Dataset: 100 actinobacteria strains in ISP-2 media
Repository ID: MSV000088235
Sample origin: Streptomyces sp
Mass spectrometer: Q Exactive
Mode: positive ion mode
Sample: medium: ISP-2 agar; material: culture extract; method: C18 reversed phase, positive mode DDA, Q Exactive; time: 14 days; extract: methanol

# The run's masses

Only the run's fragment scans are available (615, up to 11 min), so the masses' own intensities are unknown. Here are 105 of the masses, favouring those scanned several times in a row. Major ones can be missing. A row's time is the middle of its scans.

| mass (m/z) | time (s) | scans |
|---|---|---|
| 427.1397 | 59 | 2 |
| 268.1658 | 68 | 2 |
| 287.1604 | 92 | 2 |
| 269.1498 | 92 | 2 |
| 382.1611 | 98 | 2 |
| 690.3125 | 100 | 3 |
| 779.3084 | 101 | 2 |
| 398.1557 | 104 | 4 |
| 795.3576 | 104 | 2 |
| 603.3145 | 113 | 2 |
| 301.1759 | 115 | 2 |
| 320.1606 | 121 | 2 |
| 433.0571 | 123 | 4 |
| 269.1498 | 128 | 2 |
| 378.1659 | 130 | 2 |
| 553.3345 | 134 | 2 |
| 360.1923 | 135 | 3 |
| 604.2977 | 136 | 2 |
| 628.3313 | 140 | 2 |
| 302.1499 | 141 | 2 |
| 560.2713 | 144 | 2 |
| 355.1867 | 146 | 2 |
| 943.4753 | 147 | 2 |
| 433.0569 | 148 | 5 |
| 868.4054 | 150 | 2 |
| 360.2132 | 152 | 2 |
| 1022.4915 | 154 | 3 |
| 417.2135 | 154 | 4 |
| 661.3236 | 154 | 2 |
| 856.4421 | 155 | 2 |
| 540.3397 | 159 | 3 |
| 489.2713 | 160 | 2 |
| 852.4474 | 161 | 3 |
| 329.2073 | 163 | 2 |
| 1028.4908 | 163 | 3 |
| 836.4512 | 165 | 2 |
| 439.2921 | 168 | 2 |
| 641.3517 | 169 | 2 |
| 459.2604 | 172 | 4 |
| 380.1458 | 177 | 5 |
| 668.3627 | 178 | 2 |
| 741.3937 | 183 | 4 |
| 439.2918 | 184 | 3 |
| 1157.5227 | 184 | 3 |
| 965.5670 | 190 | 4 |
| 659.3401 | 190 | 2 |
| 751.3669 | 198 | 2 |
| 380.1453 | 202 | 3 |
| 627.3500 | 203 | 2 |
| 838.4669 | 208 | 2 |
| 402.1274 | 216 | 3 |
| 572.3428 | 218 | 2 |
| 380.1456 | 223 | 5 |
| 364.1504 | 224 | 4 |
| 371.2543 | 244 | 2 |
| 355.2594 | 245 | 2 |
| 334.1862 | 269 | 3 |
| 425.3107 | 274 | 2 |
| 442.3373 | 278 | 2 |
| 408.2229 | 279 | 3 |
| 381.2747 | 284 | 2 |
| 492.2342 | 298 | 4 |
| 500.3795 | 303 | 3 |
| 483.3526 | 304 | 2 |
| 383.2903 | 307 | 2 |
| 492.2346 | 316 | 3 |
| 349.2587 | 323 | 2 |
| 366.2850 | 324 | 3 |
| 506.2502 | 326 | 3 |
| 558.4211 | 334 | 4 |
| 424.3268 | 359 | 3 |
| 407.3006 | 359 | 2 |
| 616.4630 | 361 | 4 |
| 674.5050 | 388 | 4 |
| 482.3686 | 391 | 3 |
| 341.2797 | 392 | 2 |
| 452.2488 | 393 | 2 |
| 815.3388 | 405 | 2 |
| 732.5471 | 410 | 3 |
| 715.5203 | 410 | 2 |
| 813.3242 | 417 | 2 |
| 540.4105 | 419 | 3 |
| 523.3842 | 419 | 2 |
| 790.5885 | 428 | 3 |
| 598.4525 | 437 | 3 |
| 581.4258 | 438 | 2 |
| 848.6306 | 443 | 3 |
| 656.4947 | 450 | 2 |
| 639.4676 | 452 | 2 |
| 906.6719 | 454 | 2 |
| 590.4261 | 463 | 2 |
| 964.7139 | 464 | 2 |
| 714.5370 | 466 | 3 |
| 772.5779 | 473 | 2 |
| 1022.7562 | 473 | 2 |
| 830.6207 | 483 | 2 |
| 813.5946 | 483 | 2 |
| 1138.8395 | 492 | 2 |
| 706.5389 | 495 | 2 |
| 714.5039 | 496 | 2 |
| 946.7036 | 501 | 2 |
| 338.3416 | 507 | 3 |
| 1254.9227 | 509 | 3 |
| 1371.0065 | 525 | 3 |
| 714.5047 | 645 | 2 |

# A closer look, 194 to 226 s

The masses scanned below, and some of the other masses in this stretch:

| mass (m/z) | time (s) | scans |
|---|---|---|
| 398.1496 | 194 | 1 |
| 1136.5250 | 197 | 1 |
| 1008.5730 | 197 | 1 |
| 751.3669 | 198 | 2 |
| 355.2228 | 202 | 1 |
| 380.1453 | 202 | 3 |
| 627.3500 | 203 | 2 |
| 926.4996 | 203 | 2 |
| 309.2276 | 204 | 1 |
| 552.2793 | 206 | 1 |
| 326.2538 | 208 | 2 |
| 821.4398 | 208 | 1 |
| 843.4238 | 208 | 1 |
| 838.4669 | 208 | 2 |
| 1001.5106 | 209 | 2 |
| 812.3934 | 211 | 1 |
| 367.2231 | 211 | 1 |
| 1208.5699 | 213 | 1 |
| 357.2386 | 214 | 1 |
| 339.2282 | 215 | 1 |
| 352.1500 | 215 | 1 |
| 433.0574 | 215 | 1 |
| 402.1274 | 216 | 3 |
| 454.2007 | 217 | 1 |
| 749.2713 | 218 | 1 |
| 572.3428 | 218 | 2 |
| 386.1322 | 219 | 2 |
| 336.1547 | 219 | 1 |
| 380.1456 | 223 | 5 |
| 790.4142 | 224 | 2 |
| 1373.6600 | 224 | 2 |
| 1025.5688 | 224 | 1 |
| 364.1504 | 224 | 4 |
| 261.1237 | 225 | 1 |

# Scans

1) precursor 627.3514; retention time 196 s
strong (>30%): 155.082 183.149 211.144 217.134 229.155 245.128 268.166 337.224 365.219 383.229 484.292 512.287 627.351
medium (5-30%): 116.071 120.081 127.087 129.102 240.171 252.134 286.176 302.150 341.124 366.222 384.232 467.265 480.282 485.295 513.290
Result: Ion C32H47N6O7+, likely [M+H]+ of C32H46N6O7; structure open.
Candidates for C32H46N6O7 [M+H]+, with the chance of each:
- Isoleucine, L-prolyl-phenylalanyl-prolylglycyl-prolyl-, CCC(C)C(NC(=O)C1CCCN1C(=O)CNC(=O)C1CCCN1C(=O)C(Cc1ccccc1)NC(=O)C1CCCN1)C(=O)O 0.12
- CC(C)CC(NC(=O)C1CCCN1C(=O)CNC(=O)C1CCCN1C(=O)C(N)Cc1ccccc1)C(=O)N1CCCC1C(=O)O (in silico) 0.03
- not listed 0.85
Annotated peaks:
- 627.351 C32H47N6O7+ precursor
- 512.287 C27H38N5O5+ loss of C5H9NO2
- 484.292 C26H38N5O4+ loss of C6H9NO3
- 480.282 C23H38N5O6+ loss of C9H9NO
- 467.265 C26H35N4O4+ loss of C6H12N2O3
- 383.229 C18H31N4O5+
- 365.219 C18H29N4O4+
- 341.124 C17H17N4O4+
- 302.150 C16H20N3O3+
- 286.176 C13H24N3O4+
- 268.166 C13H22N3O3+
- 252.134 C12H18N3O3+
- 245.128 C14H17N2O2+
- 240.171 C12H22N3O2+
- 229.155 C11H21N2O3+
- 217.134 C13H17N2O+
- 211.144 C11H19N2O2+
- 183.149 C10H19N2O+
- 155.082 C7H11N2O2+
- 129.102 C6H13N2O+
- 127.087 C6H11N2O+
- 120.081 C8H10N+
- 116.071 C5H10NO2+

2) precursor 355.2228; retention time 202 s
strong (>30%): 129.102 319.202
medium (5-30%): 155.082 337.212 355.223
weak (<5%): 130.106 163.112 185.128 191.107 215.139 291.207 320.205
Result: Ion C18H31N2O5+, likely [M+H]+ of C18H30N2O5; structure open.
Annotated peaks:
- 355.223 C18H31N2O5+ precursor
- 337.212 C18H29N2O4+ loss of H2O
- 319.202 C18H27N2O3+ loss of 2 H2O
- 155.082 C7H11N2O2+
- 129.102 C6H13N2O+

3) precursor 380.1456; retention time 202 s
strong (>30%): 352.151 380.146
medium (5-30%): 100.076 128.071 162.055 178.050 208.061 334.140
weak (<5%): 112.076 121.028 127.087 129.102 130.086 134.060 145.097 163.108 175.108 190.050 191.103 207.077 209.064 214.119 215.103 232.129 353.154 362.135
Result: Ion C17H22N3O7+, likely [M+H]+ of C17H21N3O7; structure open.
Candidates for C17H21N3O7 [M+H]+, with the chance of each:
- O=CN(O)CCCCC(NC(=O)C1COC(c2ccccc2O)=N1)C(=O)O (in silico) 0.10
- not listed 0.90
Annotated peaks:
- 380.146 C17H22N3O7+ precursor
- 362.135 C17H20N3O6+ loss of H2O
- 352.151 C16H22N3O6+ loss of CO
- 334.140 C16H20N3O5+ loss of CH2O2
- 232.129 C9H18N3O4+ loss of C8H4O3
- 208.061 C10H10NO4+ loss of C7H12N2O3
- 207.077 C10H11N2O3+ loss of C7H11NO4
- 190.050 C10H8NO3+ loss of C7H14N2O4
- 178.050 C9H8NO3+
- 175.108 C7H15N2O3+
- 163.108 C6H15N2O3+
- 162.055 C9H8NO2+
- 145.097 C6H13N2O2+
- 134.060 C8H8NO+
- 129.102 C6H13N2O+
- 128.071 C6H10NO2+
- 127.087 C6H11N2O+
- 121.028 C7H5O2+
- 100.076 C5H10NO+

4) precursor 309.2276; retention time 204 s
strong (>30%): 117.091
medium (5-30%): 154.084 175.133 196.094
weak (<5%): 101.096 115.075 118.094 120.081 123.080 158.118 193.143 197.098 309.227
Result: Ion C15H33O6+, likely [M+H]+ of C15H32O6; structure open.
Candidates for C15H32O6 [M+H]+, with the chance of each:
- PPG (5), CC(O)COC(C)COC(C)COC(C)COC(C)CO 0.19
- OCCCOCCCOCCCOCCCOCCCO 0.10
- CC(O)COCC(C)OC(C)COCC(C)OC(C)CO 0.08
- CC(O)COC(C)COCC(C)OCC(C)OCC(C)O 0.05
- CC(O)COCC(C)OCC(C)OCC(C)OCC(C)O (in silico) 0.03
- not listed 0.55
Annotated peaks:
- 309.227 C15H33O6+ precursor
- 175.133 C9H19O3+ loss of C6H14O3
- 117.091 C6H13O2+ loss of C9H20O4
- 115.075 C6H11O2+

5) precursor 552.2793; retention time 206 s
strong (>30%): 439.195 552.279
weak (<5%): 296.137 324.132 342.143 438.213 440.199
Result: Ion C27H39N5NaO6+, likely [M+Na]+ of C27H39N5O6; structure open.
Candidates for C27H39N5O6 [M+Na]+, with the chance of each:
- CCC(C)C(NC(=O)C1CCCN1C(=O)C(Cc1ccccc1)NC(=O)C1CCCN1C(=O)CN)C(=O)O 0.48
- CC(C)CC(NC(=O)C1CCCN1C(=O)C(Cc1ccccc1)NC(=O)C1CCCN1C(=O)CN)C(=O)O 0.11
- not listed 0.41
Annotated peaks:
- 552.279 C27H39N5NaO6+ precursor
- 342.143 C16H21N3NaO4+

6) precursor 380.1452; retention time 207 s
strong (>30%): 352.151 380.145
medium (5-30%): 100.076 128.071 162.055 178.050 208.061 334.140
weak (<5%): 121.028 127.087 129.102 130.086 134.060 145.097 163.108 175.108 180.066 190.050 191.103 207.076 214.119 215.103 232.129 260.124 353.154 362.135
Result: Ion C17H22N3O7+, likely [M+H]+ of C17H21N3O7; structure open.
Candidates for C17H21N3O7 [M+H]+, with the chance of each:
- O=CN(O)CCCCC(NC(=O)C1COC(c2ccccc2O)=N1)C(=O)O (in silico) 0.10
- not listed 0.90
Annotated peaks:
- 380.145 C17H22N3O7+ precursor
- 362.135 C17H20N3O6+ loss of H2O
- 352.151 C16H22N3O6+ loss of CO
- 334.140 C16H20N3O5+ loss of CH2O2
- 232.129 C9H18N3O4+ loss of C8H4O3
- 208.061 C10H10NO4+ loss of C7H12N2O3
- 207.076 C10H11N2O3+ loss of C7H11NO4
- 190.050 C10H8NO3+ loss of C7H14N2O4
- 178.050 C9H8NO3+
- 175.108 C7H15N2O3+
- 163.108 C6H15N2O3+
- 162.055 C9H8NO2+
- 145.097 C6H13N2O2+
- 134.060 C8H8NO+
- 128.071 C6H10NO2+
- 121.028 C7H5O2+
- 100.076 C5H10NO+

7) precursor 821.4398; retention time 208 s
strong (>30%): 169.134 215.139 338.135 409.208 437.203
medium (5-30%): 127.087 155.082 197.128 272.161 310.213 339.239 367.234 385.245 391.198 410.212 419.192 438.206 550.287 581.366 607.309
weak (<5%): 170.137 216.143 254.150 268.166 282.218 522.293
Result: Ion C38H61N8O12+, likely [M+H]+ of C38H60N8O12; structure open.
Candidates for C38H60N8O12 [M+H]+, with the chance of each:
- CC(C)CC(NC(=O)C(NC(=O)C1CCCN1C(=O)C(CCC(=O)O)NC(=O)C1CCC(=O)N1)C(C)C)C(=O)NCC(=O)N1CCCC1C(=O)NC(C(=O)O)C(C)C (in silico) 0.20
- not listed 0.80
Annotated peaks:
- 310.213 C16H28N3O3+
- 215.139 C10H19N2O3+
- 197.128 C10H17N2O2+
- 169.134 C9H17N2O+
- 155.082 C7H11N2O2+
- 127.087 C6H11N2O+

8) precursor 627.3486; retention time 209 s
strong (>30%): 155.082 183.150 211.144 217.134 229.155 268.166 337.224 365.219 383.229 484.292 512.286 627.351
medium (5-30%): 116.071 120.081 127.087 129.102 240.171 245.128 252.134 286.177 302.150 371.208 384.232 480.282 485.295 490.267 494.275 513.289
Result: Ion C32H47N6O7+, likely [M+H]+ of C32H46N6O7; structure open.
Candidates for C32H46N6O7 [M+H]+, with the chance of each:
- Isoleucine, L-prolyl-phenylalanyl-prolylglycyl-prolyl-, CCC(C)C(NC(=O)C1CCCN1C(=O)CNC(=O)C1CCCN1C(=O)C(Cc1ccccc1)NC(=O)C1CCCN1)C(=O)O 0.12
- CC(C)CC(NC(=O)C1CCCN1C(=O)CNC(=O)C1CCCN1C(=O)C(N)Cc1ccccc1)C(=O)N1CCCC1C(=O)O (in silico) 0.03
- not listed 0.85
Annotated peaks:
- 627.351 C32H47N6O7+ precursor
- 512.286 C27H38N5O5+ loss of C5H9NO2
- 494.275 C27H36N5O4+ loss of C5H11NO3
- 484.292 C26H38N5O4+ loss of C6H9NO3
- 480.282 C23H38N5O6+ loss of C9H9NO
- 383.229 C18H31N4O5+
- 365.219 C18H29N4O4+
- 302.150 C16H20N3O3+
- 286.177 C13H24N3O4+
- 268.166 C13H22N3O3+
- 252.134 C12H18N3O3+
- 245.128 C14H17N2O2+
- 240.171 C12H22N3O2+
- 229.155 C11H21N2O3+
- 217.134 C13H17N2O+
- 211.144 C11H19N2O2+
- 183.150 C10H19N2O+
- 155.082 C7H11N2O2+
- 129.102 C6H13N2O+
- 127.087 C6H11N2O+
- 120.081 C8H10N+
- 116.071 C5H10NO2+

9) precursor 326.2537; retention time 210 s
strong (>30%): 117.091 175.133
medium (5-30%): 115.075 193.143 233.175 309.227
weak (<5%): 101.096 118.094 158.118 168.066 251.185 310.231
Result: Appears at about the same time as scan 4, and together they fit one molecule, C15H32O6, as [M+H]+ there and [M+NH4]+ here. [M+NH4]+ of C15H32O6; a weak lead is PPG (5), CC(O)COC(C)COC(C)COC(C)COC(C)CO or something close to it.
Candidates for C15H32O6 [M+NH4]+, with the chance of each:
- PPG (5), CC(O)COC(C)COC(C)COC(C)COC(C)CO 0.33
- OCCCOCCCOCCCOCCCOCCCO 0.22
- CC(O)COCC(C)OCC(C)OCC(C)OCC(C)O (in silico) 0.06
- CC(O)COC(C)COCC(C)OCC(C)OCC(C)O 0.04
- CC(O)COCC(C)OC(C)COCC(C)OC(C)CO 0.03
- not listed 0.32
Annotated peaks:
- 309.227 C15H33O6+ loss of NH3
- 251.185 C12H27O5+ loss of C3H9NO
- 233.175 C12H25O4+
- 193.143 C9H21O4+ loss of C6H15NO2
- 175.133 C9H19O3+
- 117.091 C6H13O2+
- 115.075 C6H11O2+

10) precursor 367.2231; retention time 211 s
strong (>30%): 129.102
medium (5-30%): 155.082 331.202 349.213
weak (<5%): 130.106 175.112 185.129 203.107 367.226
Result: Ion formula probably C19H31N2O5+.
Annotated peaks:
- 367.226 C19H31N2O5+ precursor
- 349.213 C19H29N2O4+ loss of H2O
- 331.202 C19H27N2O3+ loss of 2 H2O
- 155.082 C7H11N2O2+
- 129.102 C6H13N2O+

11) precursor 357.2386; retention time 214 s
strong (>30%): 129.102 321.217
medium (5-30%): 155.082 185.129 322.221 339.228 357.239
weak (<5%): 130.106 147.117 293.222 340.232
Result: Ion C18H33N2O5+, likely [M+H]+ of C18H32N2O5; structure open.
Annotated peaks:
- 357.239 C18H33N2O5+ precursor
- 339.228 C18H31N2O4+ loss of H2O
- 321.217 C18H29N2O3+ loss of 2 H2O
- 185.129 C9H17N2O2+ loss of C9H16O3
- 155.082 C7H11N2O2+
- 129.102 C6H13N2O+

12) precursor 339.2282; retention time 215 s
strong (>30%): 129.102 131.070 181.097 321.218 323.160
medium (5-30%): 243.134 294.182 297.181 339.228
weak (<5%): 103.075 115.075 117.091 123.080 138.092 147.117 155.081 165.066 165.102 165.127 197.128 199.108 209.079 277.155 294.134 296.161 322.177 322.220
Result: Ion C18H31N2O4+, likely [M+H]+ of C18H30N2O4; structure open.
Annotated peaks:
- 339.228 C18H31N2O4+ precursor
- 321.218 C18H29N2O3+ loss of H2O
- 297.181 C15H25N2O4+ loss of C3H6
- 294.182 C17H26O4+•
- 243.134 C11H19N2O4+ loss of C7H12
- 197.128 C10H17N2O2+ loss of C8H14O2
- 181.097 C9H13N2O2+ loss of C9H18O2
- 131.070 C6H11O3+
- 129.102 C6H13N2O+

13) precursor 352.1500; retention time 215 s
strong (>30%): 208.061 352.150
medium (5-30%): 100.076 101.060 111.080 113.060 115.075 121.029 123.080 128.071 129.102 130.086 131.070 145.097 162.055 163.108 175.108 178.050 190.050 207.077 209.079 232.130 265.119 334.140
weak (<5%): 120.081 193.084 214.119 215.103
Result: Ion C16H22N3O6+, likely [M+H]+ of C16H21N3O6; structure open.
Candidates for C16H21N3O6 [M+H]+, with the chance of each:
- NC(CCCCN(O)C(=O)C1COC(c2ccccc2O)=N1)C(=O)O (in silico) 0.12
- O=C(NC(CCCCNO)C(=O)O)C1COC(c2ccccc2O)=N1 (in silico) 0.03
- NCC(O)CCC(NC(=O)C1COC(c2ccccc2O)=N1)C(=O)O (in silico) 0.03
- not listed 0.82
Annotated peaks:
- 352.150 C16H22N3O6+ precursor
- 334.140 C16H20N3O5+ loss of H2O
- 265.119 C13H17N2O4+ loss of C3H5NO2
- 232.130 C9H18N3O4+ loss of C7H4O2
- 215.103 C9H15N2O4+ loss of C7H7NO2
- 214.119 C9H16N3O3+ loss of C7H6O3
- 209.079 C9H11N3O3+•
- 208.061 C10H10NO4+ loss of C6H12N2O2
- 207.077 C10H11N2O3+ loss of C6H11NO3
- 190.050 C10H8NO3+ loss of C6H14N2O3
- 178.050 C9H8NO3+ loss of C7H14N2O3
- 175.108 C7H15N2O3+ loss of C9H7NO3
- 163.108 C6H15N2O3+ loss of C10H7NO3
- 162.055 C9H8NO2+ loss of C7H14N2O4
- 145.097 C6H13N2O2+
- 131.070 C6H11O3+
- 130.086 C6H12NO2+
- 129.102 C6H13N2O+
- 128.071 C6H10NO2+
- 123.080 C8H11O+
- 121.029 C7H5O2+
- 120.081 C8H10N+
- 115.075 C6H11O2+
- 113.060 C6H9O2+
- 111.080 C7H11O+
- 101.060 C5H9O2+
- 100.076 C5H10NO+

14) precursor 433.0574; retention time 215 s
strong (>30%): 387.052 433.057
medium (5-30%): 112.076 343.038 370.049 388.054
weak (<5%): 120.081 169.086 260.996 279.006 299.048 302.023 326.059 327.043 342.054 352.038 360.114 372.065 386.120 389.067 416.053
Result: Mass differences fit CH2O2 to 387.052. Tentative formulas, best first: C11H17N2O16+ 0.76. Top candidate: [M+H]+ of C11H16N2O16. If C11H17N2O16+: fragment formulas: 387.052 C10H15N2O14+, 112.076 C6H10NO+.

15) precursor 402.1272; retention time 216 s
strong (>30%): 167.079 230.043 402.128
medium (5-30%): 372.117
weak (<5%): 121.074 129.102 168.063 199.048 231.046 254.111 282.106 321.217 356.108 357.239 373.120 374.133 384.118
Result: Ion C17H21N3NaO7+, likely [M+Na]+ of C17H21N3O7; structure open. Another ion of the same compound would help confirm this.
Annotated peaks:
- 402.128 C17H21N3NaO7+ precursor
- 374.133 C16H21N3NaO6+ loss of CO
- 372.117 C16H19N3NaO6+ loss of CH2O
- 282.106 C10H17N3NaO5+ loss of C7H4O2
- 230.043 C10H9NNaO4+ loss of C7H12N2O3
- 167.079 C6H12N2NaO2+
- 129.102 C6H13N2O+
- 121.074 C5H10N2Na+

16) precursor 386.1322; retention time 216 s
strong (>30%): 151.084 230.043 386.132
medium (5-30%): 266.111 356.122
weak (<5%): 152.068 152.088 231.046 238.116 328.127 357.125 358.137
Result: Tentatively Transvalencin Z, O=CNCCCCC(NC(=O)C1COC(c2ccccc2O)=N1)C(=O)O (C17H21N3O6, [M+Na]+). Another ion of the same compound would help confirm this.
Annotated peaks:
- 386.132 C17H21N3NaO6+ precursor
- 356.122 C16H19N3NaO5+ loss of CH2O
- 266.111 C10H17N3NaO4+ loss of C7H4O2
- 230.043 C10H9NNaO4+ loss of C7H12N2O2
- 151.084 C6H12N2NaO+

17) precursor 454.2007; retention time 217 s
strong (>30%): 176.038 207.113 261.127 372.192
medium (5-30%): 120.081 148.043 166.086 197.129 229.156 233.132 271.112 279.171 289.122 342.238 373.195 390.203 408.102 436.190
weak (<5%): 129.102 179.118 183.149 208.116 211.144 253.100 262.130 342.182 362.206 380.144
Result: Ion C21H32N3O6S+, likely [M+H]+ of C21H31N3O6S; structure open. Likely class: Polypeptides.
Candidates for C21H31N3O6S [M+H]+, with the chance of each:
- CC(C)CC(NC(=O)C(CCS(C)=O)NC=O)C(=O)NC(Cc1ccccc1)C(=O)O (in silico) 0.12
- not listed 0.88
Annotated peaks:
- 436.190 C21H30N3O5S+ loss of H2O
- 390.203 C20H28N3O5+ loss of CH4OS
- 372.192 C20H26N3O4+
- 279.171 C15H23N2O3+ loss of C6H9NO3S
- 229.156 C11H21N2O3+
- 207.113 C11H15N2O2+
- 197.129 C10H17N2O2+
- 183.149 C10H19N2O+
- 176.038 C6H10NO3S+
- 166.086 C9H12NO2+
- 148.043 C5H10NO2S+
- 129.102 C6H13N2O+
- 120.081 C8H10N+

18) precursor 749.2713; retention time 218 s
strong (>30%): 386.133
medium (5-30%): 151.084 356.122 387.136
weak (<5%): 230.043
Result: Ion formula probably C34H42N6NaO12+. Another ion of the same compound would help confirm this.
Annotated peaks:
- 151.084 C6H12N2NaO+

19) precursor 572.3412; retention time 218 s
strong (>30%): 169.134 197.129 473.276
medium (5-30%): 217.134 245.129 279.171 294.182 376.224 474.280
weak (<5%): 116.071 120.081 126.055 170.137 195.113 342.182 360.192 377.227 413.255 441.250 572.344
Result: [M+H]+ of C30H45N5O6; a weak lead is CC(C)CC(NC(=O)C(Cc1ccccc1)NC(=O)C1CCCN1C(=O)C1CCCN1C(=O)C(N)C(C)C)C(=O)O or something close to it.
Annotated peaks:
- 572.344 C30H46N5O6+ precursor
- 473.276 C25H37N4O5+ loss of C5H9NO
- 441.250 C24H33N4O4+ loss of C6H13NO2
- 413.255 C23H33N4O3+ loss of C7H13NO3
- 376.224 C20H30N3O4+ loss of C10H16N2O2
- 360.192 C19H26N3O4+
- 294.182 C15H24N3O3+
- 279.171 C15H23N2O3+
- 245.129 C14H17N2O2+
- 217.134 C13H17N2O+
- 197.129 C10H17N2O2+
- 169.134 C9H17N2O+
- 126.055 C6H8NO2+
- 120.081 C8H10N+

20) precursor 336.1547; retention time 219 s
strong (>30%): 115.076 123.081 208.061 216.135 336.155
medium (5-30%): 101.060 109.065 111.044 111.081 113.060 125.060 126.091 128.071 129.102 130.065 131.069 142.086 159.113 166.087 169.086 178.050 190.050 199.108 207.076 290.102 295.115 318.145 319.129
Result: Ion C16H22N3O5+, likely [M+H]+ of C16H21N3O5; structure open.
Candidates, with the chance of each:
- NC(CCCCNC(=O)C1COC(c2ccccc2O)=N1)C(=O)O as [M+H]+ (in silico) 0.12
- NCCCCC(NC(=O)C1COC(c2ccccc2O)=N1)C(=O)O as [M+H]+ (in silico) 0.04
- NCCCCC(NC(=O)C(CO)NC(=O)c1ccccc1O)C(=O)O as [M+H-H2O]+ (in silico) 0.03
- not listed 0.81
Annotated peaks:
- 336.155 C16H22N3O5+ precursor
- 319.129 C16H19N2O5+ loss of NH3
- 318.145 C16H20N3O4+ loss of H2O
- 295.115 C13H17N3O5+•
- 290.102 C15H16NO5+ loss of CH6N2
- 216.135 C9H18N3O3+ loss of C7H4O2
- 208.061 C10H10NO4+ loss of C6H12N2O
- 207.076 C10H11N2O3+ loss of C6H11NO2
- 199.108 C9H15N2O3+ loss of C7H7NO2
- 190.050 C10H8NO3+ loss of C6H14N2O2
- 178.050 C9H8NO3+ loss of C7H14N2O2
- 169.086 C9H13O3+ loss of C7H9N3O2
- 166.087 C9H12NO2+ loss of C7H10N2O3
- 159.113 C7H15N2O2+ loss of C9H7NO3
- 142.086 C7H12NO2+ loss of C9H10N2O3
- 130.065 C9H8N+
- 129.102 C6H13N2O+
- 128.071 C6H10NO2+
- 126.091 C7H12NO+
- 125.060 C7H9O2+
- 123.081 C8H11O+
- 115.076 C6H11O2+
- 113.060 C6H9O2+
- 111.081 C7H11O+
- 111.044 C6H7O2+
- 109.065 C7H9O+
- 101.060 C5H9O2+

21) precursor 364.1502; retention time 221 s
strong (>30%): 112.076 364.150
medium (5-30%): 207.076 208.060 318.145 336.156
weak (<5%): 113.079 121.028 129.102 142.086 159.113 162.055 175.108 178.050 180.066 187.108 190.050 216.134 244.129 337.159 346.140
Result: Elutes with scan 16, and the two masses fit one molecule, C17H21N3O6, as [M+Na]+ there and [M+H]+ here. Tentatively Transvalencin Z, O=CNCCCCC(NC(=O)C1COC(c2ccccc2O)=N1)C(=O)O (C17H21N3O6, [M+H]+).
Candidates for C17H21N3O6 [M+H]+, with the chance of each:
- Transvalencin Z, O=CNCCCCC(NC(=O)C1COC(c2ccccc2O)=N1)C(=O)O 0.52
- not listed 0.48
Annotated peaks:
- 364.150 C17H22N3O6+ precursor
- 346.140 C17H20N3O5+ loss of H2O
- 336.156 C16H22N3O5+ loss of CO
- 318.145 C16H20N3O4+ loss of CH2O2
- 244.129 C10H18N3O4+ loss of C7H4O2
- 216.134 C9H18N3O3+ loss of C8H4O3
- 208.060 C10H10NO4+ loss of C7H12N2O2
- 207.076 C10H11N2O3+ loss of C7H11NO3
- 187.108 C8H15N2O3+ loss of C9H7NO3
- 178.050 C9H8NO3+ loss of C8H14N2O3
- 162.055 C9H8NO2+
- 121.028 C7H5O2+
- 112.076 C6H10NO+

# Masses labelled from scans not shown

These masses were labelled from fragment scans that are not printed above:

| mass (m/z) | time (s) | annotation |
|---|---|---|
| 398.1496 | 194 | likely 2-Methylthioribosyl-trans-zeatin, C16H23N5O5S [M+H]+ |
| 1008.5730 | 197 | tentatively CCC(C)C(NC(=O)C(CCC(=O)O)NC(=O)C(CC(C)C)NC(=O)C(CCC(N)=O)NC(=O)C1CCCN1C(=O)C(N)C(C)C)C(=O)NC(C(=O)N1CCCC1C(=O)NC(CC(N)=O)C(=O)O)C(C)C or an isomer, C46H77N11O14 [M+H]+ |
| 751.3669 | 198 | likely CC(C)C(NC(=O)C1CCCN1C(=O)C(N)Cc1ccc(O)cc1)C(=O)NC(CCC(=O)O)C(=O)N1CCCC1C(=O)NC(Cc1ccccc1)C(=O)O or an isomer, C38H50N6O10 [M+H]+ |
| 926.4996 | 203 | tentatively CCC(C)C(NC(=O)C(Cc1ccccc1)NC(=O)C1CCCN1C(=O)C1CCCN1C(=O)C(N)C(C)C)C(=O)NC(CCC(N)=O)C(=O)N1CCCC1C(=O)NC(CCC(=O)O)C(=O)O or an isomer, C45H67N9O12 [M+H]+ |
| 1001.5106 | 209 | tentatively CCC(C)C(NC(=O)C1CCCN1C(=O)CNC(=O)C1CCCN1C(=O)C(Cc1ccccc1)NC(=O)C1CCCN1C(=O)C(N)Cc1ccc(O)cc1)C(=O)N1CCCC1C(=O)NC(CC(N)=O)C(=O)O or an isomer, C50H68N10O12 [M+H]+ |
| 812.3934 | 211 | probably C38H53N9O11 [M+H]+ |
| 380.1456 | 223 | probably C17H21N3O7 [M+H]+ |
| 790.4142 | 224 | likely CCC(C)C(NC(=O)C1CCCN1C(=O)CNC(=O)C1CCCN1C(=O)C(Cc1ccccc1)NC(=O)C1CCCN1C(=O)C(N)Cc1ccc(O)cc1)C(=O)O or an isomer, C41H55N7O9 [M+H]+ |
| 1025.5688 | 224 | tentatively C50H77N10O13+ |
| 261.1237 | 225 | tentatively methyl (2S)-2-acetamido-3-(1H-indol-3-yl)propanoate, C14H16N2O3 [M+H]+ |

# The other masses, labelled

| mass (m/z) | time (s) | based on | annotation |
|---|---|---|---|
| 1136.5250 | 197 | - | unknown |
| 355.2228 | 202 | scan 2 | probably C18H30N2O5 [M+H]+ |
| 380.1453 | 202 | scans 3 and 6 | probably C17H21N3O7 [M+H]+ |
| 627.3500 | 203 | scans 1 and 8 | probably C32H46N6O7 [M+H]+ |
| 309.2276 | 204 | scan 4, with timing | probably [M+H]+ of the molecule that gives 326.2538 (tentatively PPG (5) or an isomer), usually a lab contaminant |
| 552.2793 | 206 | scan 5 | probably C27H39N5O6 [M+Na]+ |
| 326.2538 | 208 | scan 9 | tentatively PPG (5) or an isomer, C15H32O6 [M+NH4]+, usually a lab contaminant |
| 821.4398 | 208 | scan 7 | probably C38H60N8O12 [M+H]+ |
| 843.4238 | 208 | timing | probably [M+Na]+ of the molecule that gives 821.4398 (C38H60N8O12) |
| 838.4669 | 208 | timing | probably [M+NH4]+ of the molecule that gives 821.4398 (C38H60N8O12) |
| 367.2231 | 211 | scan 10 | tentatively C19H31N2O5+ |
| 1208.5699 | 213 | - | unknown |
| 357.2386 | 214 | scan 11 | probably C18H32N2O5 [M+H]+ |
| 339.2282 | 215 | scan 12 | probably C18H30N2O4 [M+H]+ |
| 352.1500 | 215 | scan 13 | probably C16H21N3O6 [M+H]+ |
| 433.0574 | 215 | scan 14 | unknown |
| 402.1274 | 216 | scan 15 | probably C17H21N3O7 [M+Na]+ |
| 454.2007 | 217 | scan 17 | probably C21H31N3O6S [M+H]+ |
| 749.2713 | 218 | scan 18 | tentatively C34H42N6NaO12+ |
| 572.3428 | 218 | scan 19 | tentatively CC(C)CC(NC(=O)C(Cc1ccccc1)NC(=O)C1CCCN1C(=O)C1CCCN1C(=O)C(N)C(C)C)C(=O)O or an isomer, C30H45N5O6 [M+H]+ |
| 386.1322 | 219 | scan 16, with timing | probably [M+Na]+ of the molecule that gives 364.1504 (tentatively Transvalencin Z) |
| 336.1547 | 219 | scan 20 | probably C16H21N3O5 [M+H]+ |
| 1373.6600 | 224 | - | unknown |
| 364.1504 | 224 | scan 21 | tentatively Transvalencin Z, C17H21N3O6 [M+H]+ |

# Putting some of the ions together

- At 208 s, 2 masses probably come from one molecule, tentatively PPG (5) or an isomer (C15H32O6), usually a lab contaminant: 326.2538 [M+NH4]+ and 309.2276 [M+H]+.
- At 208 s, 3 masses probably come from one molecule, C38H60N8O12: 821.4398 [M+H]+, 843.4238 [M+Na]+ and 838.4669 [M+NH4]+.
- At 224 s, 2 masses probably come from one molecule, tentatively Transvalencin Z (C17H21N3O6): 364.1504 [M+H]+ and 386.1322 [M+Na]+.